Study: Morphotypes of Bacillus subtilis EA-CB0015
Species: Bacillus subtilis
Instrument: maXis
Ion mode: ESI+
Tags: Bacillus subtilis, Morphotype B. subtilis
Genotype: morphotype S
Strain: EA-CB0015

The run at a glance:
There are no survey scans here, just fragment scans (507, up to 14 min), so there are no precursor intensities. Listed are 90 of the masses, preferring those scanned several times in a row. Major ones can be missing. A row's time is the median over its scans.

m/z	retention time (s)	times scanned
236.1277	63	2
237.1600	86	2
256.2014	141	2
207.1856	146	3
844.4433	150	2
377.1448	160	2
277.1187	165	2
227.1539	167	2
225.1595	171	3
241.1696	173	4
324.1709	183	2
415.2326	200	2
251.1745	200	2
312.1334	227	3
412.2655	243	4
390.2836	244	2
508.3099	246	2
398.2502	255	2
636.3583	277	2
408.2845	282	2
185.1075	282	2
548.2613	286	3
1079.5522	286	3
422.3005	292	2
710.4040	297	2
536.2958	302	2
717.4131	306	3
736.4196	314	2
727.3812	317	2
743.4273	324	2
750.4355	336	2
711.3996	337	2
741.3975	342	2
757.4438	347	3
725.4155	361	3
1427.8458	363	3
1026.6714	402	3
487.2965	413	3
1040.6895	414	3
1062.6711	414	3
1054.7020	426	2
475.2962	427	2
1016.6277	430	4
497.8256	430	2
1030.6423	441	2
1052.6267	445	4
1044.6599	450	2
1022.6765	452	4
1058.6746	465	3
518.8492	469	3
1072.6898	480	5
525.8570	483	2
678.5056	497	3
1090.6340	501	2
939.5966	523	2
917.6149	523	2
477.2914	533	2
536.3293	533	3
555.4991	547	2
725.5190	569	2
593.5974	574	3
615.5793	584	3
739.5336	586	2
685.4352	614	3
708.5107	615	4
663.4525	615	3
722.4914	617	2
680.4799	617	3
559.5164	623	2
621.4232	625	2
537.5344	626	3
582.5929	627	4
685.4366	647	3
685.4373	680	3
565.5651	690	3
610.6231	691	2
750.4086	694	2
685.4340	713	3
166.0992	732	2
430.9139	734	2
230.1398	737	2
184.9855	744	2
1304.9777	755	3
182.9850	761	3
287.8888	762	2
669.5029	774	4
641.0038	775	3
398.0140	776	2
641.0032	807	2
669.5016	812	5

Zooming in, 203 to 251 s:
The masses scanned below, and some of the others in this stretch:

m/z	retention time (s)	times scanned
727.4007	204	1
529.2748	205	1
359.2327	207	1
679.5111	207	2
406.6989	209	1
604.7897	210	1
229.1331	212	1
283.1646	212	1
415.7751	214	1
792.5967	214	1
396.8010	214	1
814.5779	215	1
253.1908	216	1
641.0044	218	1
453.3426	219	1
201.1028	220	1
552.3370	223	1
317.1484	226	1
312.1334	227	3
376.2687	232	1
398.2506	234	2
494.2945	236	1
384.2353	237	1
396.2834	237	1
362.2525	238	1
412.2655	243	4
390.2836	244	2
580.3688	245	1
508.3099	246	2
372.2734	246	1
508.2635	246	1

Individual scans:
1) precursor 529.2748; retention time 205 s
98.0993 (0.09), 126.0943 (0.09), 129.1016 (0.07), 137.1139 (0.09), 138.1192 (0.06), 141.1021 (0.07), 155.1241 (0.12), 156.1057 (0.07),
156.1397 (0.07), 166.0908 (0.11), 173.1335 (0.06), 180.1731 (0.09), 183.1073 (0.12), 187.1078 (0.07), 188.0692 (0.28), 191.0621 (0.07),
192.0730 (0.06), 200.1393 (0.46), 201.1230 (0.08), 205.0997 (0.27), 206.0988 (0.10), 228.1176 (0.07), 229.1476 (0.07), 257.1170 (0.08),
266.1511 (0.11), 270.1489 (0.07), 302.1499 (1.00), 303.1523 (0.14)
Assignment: C26H37N6O6+; most likely C26H36N6O6 as [M+H]+. No structure assigned. This scan alone may not settle the call.
Chance of each structure for C26H36N6O6 [M+H]+: CCC(C)C(NC(=O)C(N)CC(N)=O)C(=O)N1CCCC1C(=O)NC(Cc1c[nH]c2ccccc12)C(=O)O (in silico) (12%); CC(C)CC(NC(=O)C(N)CC(N)=O)C(=O)N1CCCC1C(=O)NC(Cc1c[nH]c2ccccc12)C(=O)O (in silico) (4%); other (84%)
Peak formulas, by exact mass: 129.1016 = C6H13N2O+; 141.1021 = C7H13N2O+; 156.1397 = C9H18NO+; 173.1335 = C13H17+; 187.1078 = C8H15N2O3+; 191.0621 = C13H7N2+; 200.1393 = C9H18N3O2+; 201.1230 = C9H17N2O3+; 206.0988 = C15H12N+; 266.1511 = C13H20N3O3+; 270.1489 = C17H20NO2+; 302.1499 = C16H20N3O3+

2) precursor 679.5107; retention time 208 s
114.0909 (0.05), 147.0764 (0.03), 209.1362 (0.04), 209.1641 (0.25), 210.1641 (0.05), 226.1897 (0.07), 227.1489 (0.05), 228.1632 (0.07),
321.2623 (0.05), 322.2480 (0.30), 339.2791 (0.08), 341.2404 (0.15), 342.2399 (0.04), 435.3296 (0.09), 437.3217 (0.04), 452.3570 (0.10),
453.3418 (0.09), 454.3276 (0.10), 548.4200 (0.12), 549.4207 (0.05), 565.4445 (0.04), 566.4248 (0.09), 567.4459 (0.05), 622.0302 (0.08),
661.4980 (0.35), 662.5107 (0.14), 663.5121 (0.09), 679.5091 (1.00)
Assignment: Ion formula probably C36H67N6O6+.
Peak formulas, by exact mass: 114.0909 = C6H12NO+; 147.0764 = C5H11N2O3+; 341.2404 = C13H33N4O6+; 342.2399 = C17H32N3O4+; 435.3296 = C19H43N6O5+; 454.3276 = C24H44N3O5+; 566.4248 = C30H56N5O5+ loss of C6H11NO; 567.4459 = C31H59N4O5+ loss of C5H8N2O; 661.4980 = C36H65N6O5+ loss of H2O; 679.5091 = precursor

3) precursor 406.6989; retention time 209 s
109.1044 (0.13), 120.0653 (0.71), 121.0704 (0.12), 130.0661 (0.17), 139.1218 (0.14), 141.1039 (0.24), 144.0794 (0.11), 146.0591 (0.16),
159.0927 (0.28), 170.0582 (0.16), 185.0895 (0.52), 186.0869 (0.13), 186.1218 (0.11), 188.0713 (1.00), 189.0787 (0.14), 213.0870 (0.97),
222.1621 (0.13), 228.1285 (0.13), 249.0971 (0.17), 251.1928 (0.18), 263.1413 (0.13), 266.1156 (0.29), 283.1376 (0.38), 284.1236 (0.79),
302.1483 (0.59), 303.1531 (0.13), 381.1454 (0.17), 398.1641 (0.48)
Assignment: By mass alone: 141.1039 C7H13N2O+, 130.0661 C9H8N+, 120.0653 C4H10NO3+. Often a marker: 130.0661 (indole methylene); isomers are possible. No formula scored well. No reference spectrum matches.

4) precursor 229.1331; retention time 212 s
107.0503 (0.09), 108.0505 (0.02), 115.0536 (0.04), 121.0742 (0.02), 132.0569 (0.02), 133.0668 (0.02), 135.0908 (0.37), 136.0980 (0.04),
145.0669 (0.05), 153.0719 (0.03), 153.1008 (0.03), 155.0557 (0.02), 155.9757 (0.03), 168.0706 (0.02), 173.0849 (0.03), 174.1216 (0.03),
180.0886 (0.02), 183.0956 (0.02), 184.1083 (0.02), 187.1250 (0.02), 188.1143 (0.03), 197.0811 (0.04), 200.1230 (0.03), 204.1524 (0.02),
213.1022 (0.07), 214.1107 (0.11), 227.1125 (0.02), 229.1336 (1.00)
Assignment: C14H17N2O+; most likely C14H16N2O as [M+H]+. No structure assigned.
Peak formulas, by exact mass: 107.0503 = C7H7O+ loss of C7H10N2; 115.0536 = C9H7+ loss of C5H10N2O; 135.0908 = C8H11N2+ loss of C6H6O; 187.1250 = C12H15N2+ loss of C2H2O; 213.1022 = C13H13N2O+ loss of CH4; 229.1336 = precursor

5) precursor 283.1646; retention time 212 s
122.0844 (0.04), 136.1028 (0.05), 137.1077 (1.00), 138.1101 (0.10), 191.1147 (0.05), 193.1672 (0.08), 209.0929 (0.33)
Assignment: Neutral losses: C6H10O4 to 137.1077. By mass alone: 137.1077 C8H13N2+. Tentative formulas, best first: C14H23N2O4+, score 0.24. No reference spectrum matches.

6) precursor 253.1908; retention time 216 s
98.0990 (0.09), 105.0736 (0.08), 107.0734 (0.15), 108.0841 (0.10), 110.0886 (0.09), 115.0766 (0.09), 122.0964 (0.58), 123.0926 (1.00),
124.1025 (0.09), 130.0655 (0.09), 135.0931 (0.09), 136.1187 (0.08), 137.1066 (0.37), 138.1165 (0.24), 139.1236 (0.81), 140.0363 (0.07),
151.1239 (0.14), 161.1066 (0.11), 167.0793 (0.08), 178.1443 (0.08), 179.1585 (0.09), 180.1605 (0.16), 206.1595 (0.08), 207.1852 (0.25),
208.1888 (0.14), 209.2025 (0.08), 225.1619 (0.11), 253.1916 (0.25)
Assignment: Ion formula probably C14H25N2O2+.
Peak formulas, by exact mass: 115.0766 = C6H11O2+ loss of C8H14N2; 122.0964 = C8H12N+ loss of C6H13NO2; 123.0926 = C7H11N2+ loss of C7H14O2; 130.0655 = C9H8N+; 135.0931 = C8H11N2+ loss of C6H14O2; 137.1066 = C8H13N2+ loss of C6H12O2; 139.1236 = C8H15N2+ loss of C6H10O2; 151.1239 = C9H15N2+ loss of C5H10O2; 207.1852 = C13H23N2+ loss of CH2O2; 209.2025 = C13H25N2+ loss of CO2; 225.1619 = C12H21N2O2+ loss of C2H4; 253.1916 = precursor

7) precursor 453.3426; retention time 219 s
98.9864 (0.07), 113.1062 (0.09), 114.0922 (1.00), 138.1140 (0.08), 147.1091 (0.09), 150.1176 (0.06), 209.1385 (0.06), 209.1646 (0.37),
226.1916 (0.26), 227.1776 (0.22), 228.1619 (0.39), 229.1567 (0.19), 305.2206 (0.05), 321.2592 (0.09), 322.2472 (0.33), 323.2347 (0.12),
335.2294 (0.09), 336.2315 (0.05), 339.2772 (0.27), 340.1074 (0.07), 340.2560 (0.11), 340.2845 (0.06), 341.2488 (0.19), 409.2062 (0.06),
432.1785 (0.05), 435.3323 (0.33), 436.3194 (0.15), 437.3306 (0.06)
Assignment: Ion formula probably C24H45N4O4+.
Peak formulas, by exact mass: 113.1062 = C6H13N2+; 114.0922 = C6H12NO+; 209.1385 = C10H17N4O+; 209.1646 = C12H21N2O+; 226.1916 = C12H24N3O+; 227.1776 = C12H23N2O2+; 228.1619 = C12H22NO3+; 229.1567 = C11H21N2O3+; 322.2472 = C18H32N3O2+ loss of C6H13NO2; 323.2347 = C18H31N2O3+ loss of C6H14N2O; 339.2772 = C18H35N4O2+ loss of C6H10O2; 340.2845 = C20H38NO3+ loss of C4H7N3O; 435.3323 = C24H43N4O3+ loss of H2O; 436.3194 = C24H42N3O4+ loss of NH3

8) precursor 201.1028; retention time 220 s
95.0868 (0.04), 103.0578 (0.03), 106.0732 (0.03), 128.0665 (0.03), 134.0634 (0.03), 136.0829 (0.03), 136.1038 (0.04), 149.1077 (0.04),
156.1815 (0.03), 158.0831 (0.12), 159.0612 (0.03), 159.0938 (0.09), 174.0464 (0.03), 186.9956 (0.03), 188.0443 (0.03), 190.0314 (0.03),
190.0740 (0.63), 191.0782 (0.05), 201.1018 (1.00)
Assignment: Neutral losses: C2H2O to 159.0938. By mass alone: 95.0868 C7H11+. No formula scored well. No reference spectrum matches.

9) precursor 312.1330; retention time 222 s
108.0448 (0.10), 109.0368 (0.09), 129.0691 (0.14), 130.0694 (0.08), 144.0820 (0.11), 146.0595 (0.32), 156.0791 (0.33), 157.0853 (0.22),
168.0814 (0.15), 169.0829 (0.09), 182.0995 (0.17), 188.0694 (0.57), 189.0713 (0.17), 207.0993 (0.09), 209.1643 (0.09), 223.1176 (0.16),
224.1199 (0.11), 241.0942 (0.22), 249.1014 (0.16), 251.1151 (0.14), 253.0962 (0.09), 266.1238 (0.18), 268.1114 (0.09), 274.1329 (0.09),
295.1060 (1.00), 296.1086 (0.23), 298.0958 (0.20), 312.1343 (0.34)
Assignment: Ion formula probably C17H18N3O3+.
Peak formulas, by exact mass: 108.0448 = C6H6NO+; 129.0691 = C10H9+ loss of C7H9N3O3; 144.0820 = C10H10N+ loss of C7H8N2O3; 146.0595 = C9H8NO+ loss of C8H10N2O2; 168.0814 = C12H10N+ loss of C5H8N2O3; 224.1199 = C14H14N3+ loss of C3H4O3; 249.1014 = C16H13N2O+ loss of CH5NO2; 253.0962 = C15H13N2O2+ loss of C2H5NO; 295.1060 = C17H15N2O3+ loss of NH3; 312.1343 = precursor

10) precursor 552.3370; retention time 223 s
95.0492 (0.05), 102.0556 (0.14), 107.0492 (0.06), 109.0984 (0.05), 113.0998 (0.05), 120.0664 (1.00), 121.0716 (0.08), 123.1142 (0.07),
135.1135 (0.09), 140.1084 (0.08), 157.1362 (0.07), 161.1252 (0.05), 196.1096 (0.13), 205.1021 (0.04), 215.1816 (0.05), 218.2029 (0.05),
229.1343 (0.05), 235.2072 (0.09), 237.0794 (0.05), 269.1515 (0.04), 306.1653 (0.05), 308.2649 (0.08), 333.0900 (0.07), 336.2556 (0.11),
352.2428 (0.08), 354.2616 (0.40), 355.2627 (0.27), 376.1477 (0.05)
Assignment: Ion formula probably C26H50NO11+. This scan alone may not settle the call.
Peak formulas, by exact mass: 95.0492 = C6H7O+; 102.0556 = C4H8NO2+; 107.0492 = C7H7O+; 120.0664 = C4H10NO3+; 140.1084 = C8H14NO+; 205.1021 = C16H13+; 215.1816 = C16H23+; 235.2072 = C16H27O+; 355.2627 = C24H35O2+

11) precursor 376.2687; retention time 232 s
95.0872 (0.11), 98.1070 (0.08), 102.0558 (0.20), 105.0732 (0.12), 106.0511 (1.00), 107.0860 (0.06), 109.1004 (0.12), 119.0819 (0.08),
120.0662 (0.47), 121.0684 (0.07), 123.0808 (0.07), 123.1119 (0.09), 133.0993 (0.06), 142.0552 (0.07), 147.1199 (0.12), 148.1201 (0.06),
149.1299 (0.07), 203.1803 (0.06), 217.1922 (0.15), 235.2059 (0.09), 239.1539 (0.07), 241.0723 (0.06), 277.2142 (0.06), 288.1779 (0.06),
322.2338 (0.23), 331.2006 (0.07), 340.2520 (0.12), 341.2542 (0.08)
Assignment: Ion formula probably C19H38NO6+.
Peak formulas, by exact mass: 95.0872 = C7H11+; 102.0558 = C4H8NO2+; 106.0511 = C3H8NO3+; 107.0860 = C8H11+; 109.1004 = C8H13+; 120.0662 = C4H10NO3+; 123.0808 = C8H11O+; 203.1803 = C15H23+; 235.2059 = C16H27O+; 340.2520 = C19H34NO4+ loss of 2 H2O

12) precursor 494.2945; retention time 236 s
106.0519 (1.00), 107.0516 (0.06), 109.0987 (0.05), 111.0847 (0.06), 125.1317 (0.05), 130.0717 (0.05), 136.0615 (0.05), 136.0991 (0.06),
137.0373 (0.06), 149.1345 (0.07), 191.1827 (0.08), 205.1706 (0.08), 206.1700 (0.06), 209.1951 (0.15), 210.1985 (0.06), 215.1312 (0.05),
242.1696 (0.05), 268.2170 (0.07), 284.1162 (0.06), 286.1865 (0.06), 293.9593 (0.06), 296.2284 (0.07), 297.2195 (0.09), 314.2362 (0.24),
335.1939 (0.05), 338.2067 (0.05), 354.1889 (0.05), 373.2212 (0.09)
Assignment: Ion formula probably C23H44NO10+. This scan alone may not settle the call. Much of the strong signal is not assigned to this ion.

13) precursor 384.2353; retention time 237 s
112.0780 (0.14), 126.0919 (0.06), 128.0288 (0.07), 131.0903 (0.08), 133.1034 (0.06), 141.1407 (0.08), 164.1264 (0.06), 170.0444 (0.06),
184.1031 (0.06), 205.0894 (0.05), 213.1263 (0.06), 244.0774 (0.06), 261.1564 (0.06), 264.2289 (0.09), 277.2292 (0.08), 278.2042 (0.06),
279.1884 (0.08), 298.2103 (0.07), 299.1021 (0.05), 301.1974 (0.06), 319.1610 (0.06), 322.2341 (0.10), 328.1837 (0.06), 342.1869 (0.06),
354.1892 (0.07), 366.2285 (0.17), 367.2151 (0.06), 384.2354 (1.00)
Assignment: Ion formula probably C18H35NNaO6+. Another ion of the same compound would help confirm this.

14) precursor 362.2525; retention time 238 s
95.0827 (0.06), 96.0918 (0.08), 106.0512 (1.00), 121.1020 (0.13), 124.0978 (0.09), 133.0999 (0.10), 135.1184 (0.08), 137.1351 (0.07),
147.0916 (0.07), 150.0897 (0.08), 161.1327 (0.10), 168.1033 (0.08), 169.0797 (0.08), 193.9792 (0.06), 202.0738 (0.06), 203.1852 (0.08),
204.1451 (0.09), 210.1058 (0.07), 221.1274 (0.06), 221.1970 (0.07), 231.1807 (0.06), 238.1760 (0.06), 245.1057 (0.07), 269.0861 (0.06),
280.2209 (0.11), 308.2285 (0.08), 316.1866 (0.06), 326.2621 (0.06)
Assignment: Ion formula probably C18H36NO6+. This scan alone may not settle the call.
Chance of each structure for C18H35NO6 [M+H]+: Broussonetine F, O=C(CCCCO)CCCCCCCC(O)C1NC(CO)C(O)C1O (11%); Broussonetine E, O=C(CCCO)CCCCCCCCC(O)C1NC(CO)C(O)C1O (3%); other (86%)
Peak formulas, by exact mass: 106.0512 = C3H8NO3+; 121.1020 = C9H13+; 135.1184 = C10H15+; 161.1327 = C12H17+; 168.1033 = C9H14NO2+

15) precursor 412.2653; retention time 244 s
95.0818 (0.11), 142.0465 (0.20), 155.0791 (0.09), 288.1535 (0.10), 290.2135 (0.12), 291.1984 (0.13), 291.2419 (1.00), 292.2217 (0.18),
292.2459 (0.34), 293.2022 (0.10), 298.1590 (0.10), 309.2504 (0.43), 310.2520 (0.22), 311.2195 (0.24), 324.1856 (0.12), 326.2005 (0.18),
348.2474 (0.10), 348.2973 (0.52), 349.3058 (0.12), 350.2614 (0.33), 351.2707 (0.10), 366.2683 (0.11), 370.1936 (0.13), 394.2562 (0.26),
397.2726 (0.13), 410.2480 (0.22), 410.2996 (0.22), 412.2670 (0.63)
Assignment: Ion formula C20H39NNaO6+; adduct and structure open. Another ion of the same compound would help confirm this.

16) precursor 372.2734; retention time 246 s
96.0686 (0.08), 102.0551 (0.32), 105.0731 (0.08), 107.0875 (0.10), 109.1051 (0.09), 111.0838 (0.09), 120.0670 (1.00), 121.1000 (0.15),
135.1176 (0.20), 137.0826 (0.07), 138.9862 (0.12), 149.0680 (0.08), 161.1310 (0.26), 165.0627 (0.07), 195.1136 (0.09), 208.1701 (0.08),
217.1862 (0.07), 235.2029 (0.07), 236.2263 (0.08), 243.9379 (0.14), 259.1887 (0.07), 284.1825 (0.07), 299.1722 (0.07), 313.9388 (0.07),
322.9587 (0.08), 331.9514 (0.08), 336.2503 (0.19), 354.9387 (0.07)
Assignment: C20H38NO5+; most likely C20H37NO5 as [M+H]+. No structure assigned.
Chance of each structure for C20H37NO5 [M+H]+: CCCCCCCCC(=O)CCCCCCC(=O)NC(C(=O)O)C(C)O (in silico) (13%); other (87%)
Peak formulas, by exact mass: 102.0551 = C4H8NO2+; 120.0670 = C4H10NO3+; 135.1176 = C10H15+; 137.0826 = C5H13O4+; 208.1701 = C13H22NO+ loss of C7H16O4

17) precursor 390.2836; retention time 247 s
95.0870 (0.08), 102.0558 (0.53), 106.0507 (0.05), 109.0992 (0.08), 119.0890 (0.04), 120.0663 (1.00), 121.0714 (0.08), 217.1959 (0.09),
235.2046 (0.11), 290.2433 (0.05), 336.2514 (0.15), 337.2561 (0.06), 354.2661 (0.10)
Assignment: C20H40NO6+; most likely C20H39NO6 as [M+H]+. No structure assigned.
Peak formulas, by exact mass: 95.0870 = C7H11+; 102.0558 = C4H8NO2+; 106.0507 = C3H8NO3+; 120.0663 = C4H10NO3+; 354.2661 = C20H36NO4+ loss of 2 H2O

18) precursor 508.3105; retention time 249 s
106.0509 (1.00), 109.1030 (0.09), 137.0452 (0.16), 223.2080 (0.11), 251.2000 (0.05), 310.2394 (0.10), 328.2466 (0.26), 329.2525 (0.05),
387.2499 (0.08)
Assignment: Ion formula probably C24H46NO10+. This scan alone may not settle the call.
Chance of each structure for C24H45NO10 [M+H]+: Broussonetine A, O=C(CCCO)CCCCCCCCCC1NC(CO)C(O)C1OC1OC(CO)C(O)C(O)C1O (14%); Broussonetine B, O=C(CCCCO)CCCCCCCCC1NC(CO)C(O)C1OC1OC(CO)C(O)C(O)C1O (13%); O=C(O)CC(CCCCCCCCCC1CCC(O)C(CO)N1)OC1OC(CO)C(O)C(O)C1O (3%); other (70%)
Peak formulas, by exact mass: 106.0509 = C3H8NO3+; 137.0452 = C4H9O5+; 223.2080 = C15H27O+; 251.2000 = C16H27O2+; 310.2394 = C18H32NO3+ loss of C6H14O7; 328.2466 = C18H34NO4+ loss of C6H12O6

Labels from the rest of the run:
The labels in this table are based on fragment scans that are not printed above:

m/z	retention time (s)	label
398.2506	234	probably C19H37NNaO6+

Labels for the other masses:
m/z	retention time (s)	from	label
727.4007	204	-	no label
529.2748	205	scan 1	probably C26H36N6O6 [M+H]+
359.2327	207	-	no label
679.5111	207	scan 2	tentatively C36H67N6O6+
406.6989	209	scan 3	no label
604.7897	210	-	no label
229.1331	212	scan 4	probably C14H16N2O [M+H]+
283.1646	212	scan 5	no label
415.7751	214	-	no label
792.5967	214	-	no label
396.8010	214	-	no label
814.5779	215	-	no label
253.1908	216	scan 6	tentatively C14H25N2O2+
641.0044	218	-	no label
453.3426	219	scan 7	tentatively C24H45N4O4+
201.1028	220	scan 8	no label
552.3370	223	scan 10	tentatively C26H50NO11+
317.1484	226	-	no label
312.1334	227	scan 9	tentatively C17H18N3O3+
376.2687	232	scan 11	tentatively C19H38NO6+
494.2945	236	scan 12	tentatively C23H44NO10+ (the spectrum may be mixed)
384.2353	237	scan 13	tentatively C18H35NNaO6+
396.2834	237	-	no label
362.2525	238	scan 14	tentatively C18H36NO6+
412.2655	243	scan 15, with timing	probably [M+Na]+ of the molecule that gives 390.2836 (C20H39NO6)
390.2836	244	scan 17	probably C20H39NO6 [M+H]+
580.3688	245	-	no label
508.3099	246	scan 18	tentatively C24H46NO10+
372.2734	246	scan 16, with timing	probably [M+H-H2O]+ of the molecule that gives 390.2836 (C20H39NO6)
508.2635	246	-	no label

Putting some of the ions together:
- At 244 s, 3 masses probably come from one molecule, C20H39NO6: 390.2836 [M+H]+, 412.2655 [M+Na]+ and 372.2734 [M+H-H2O]+.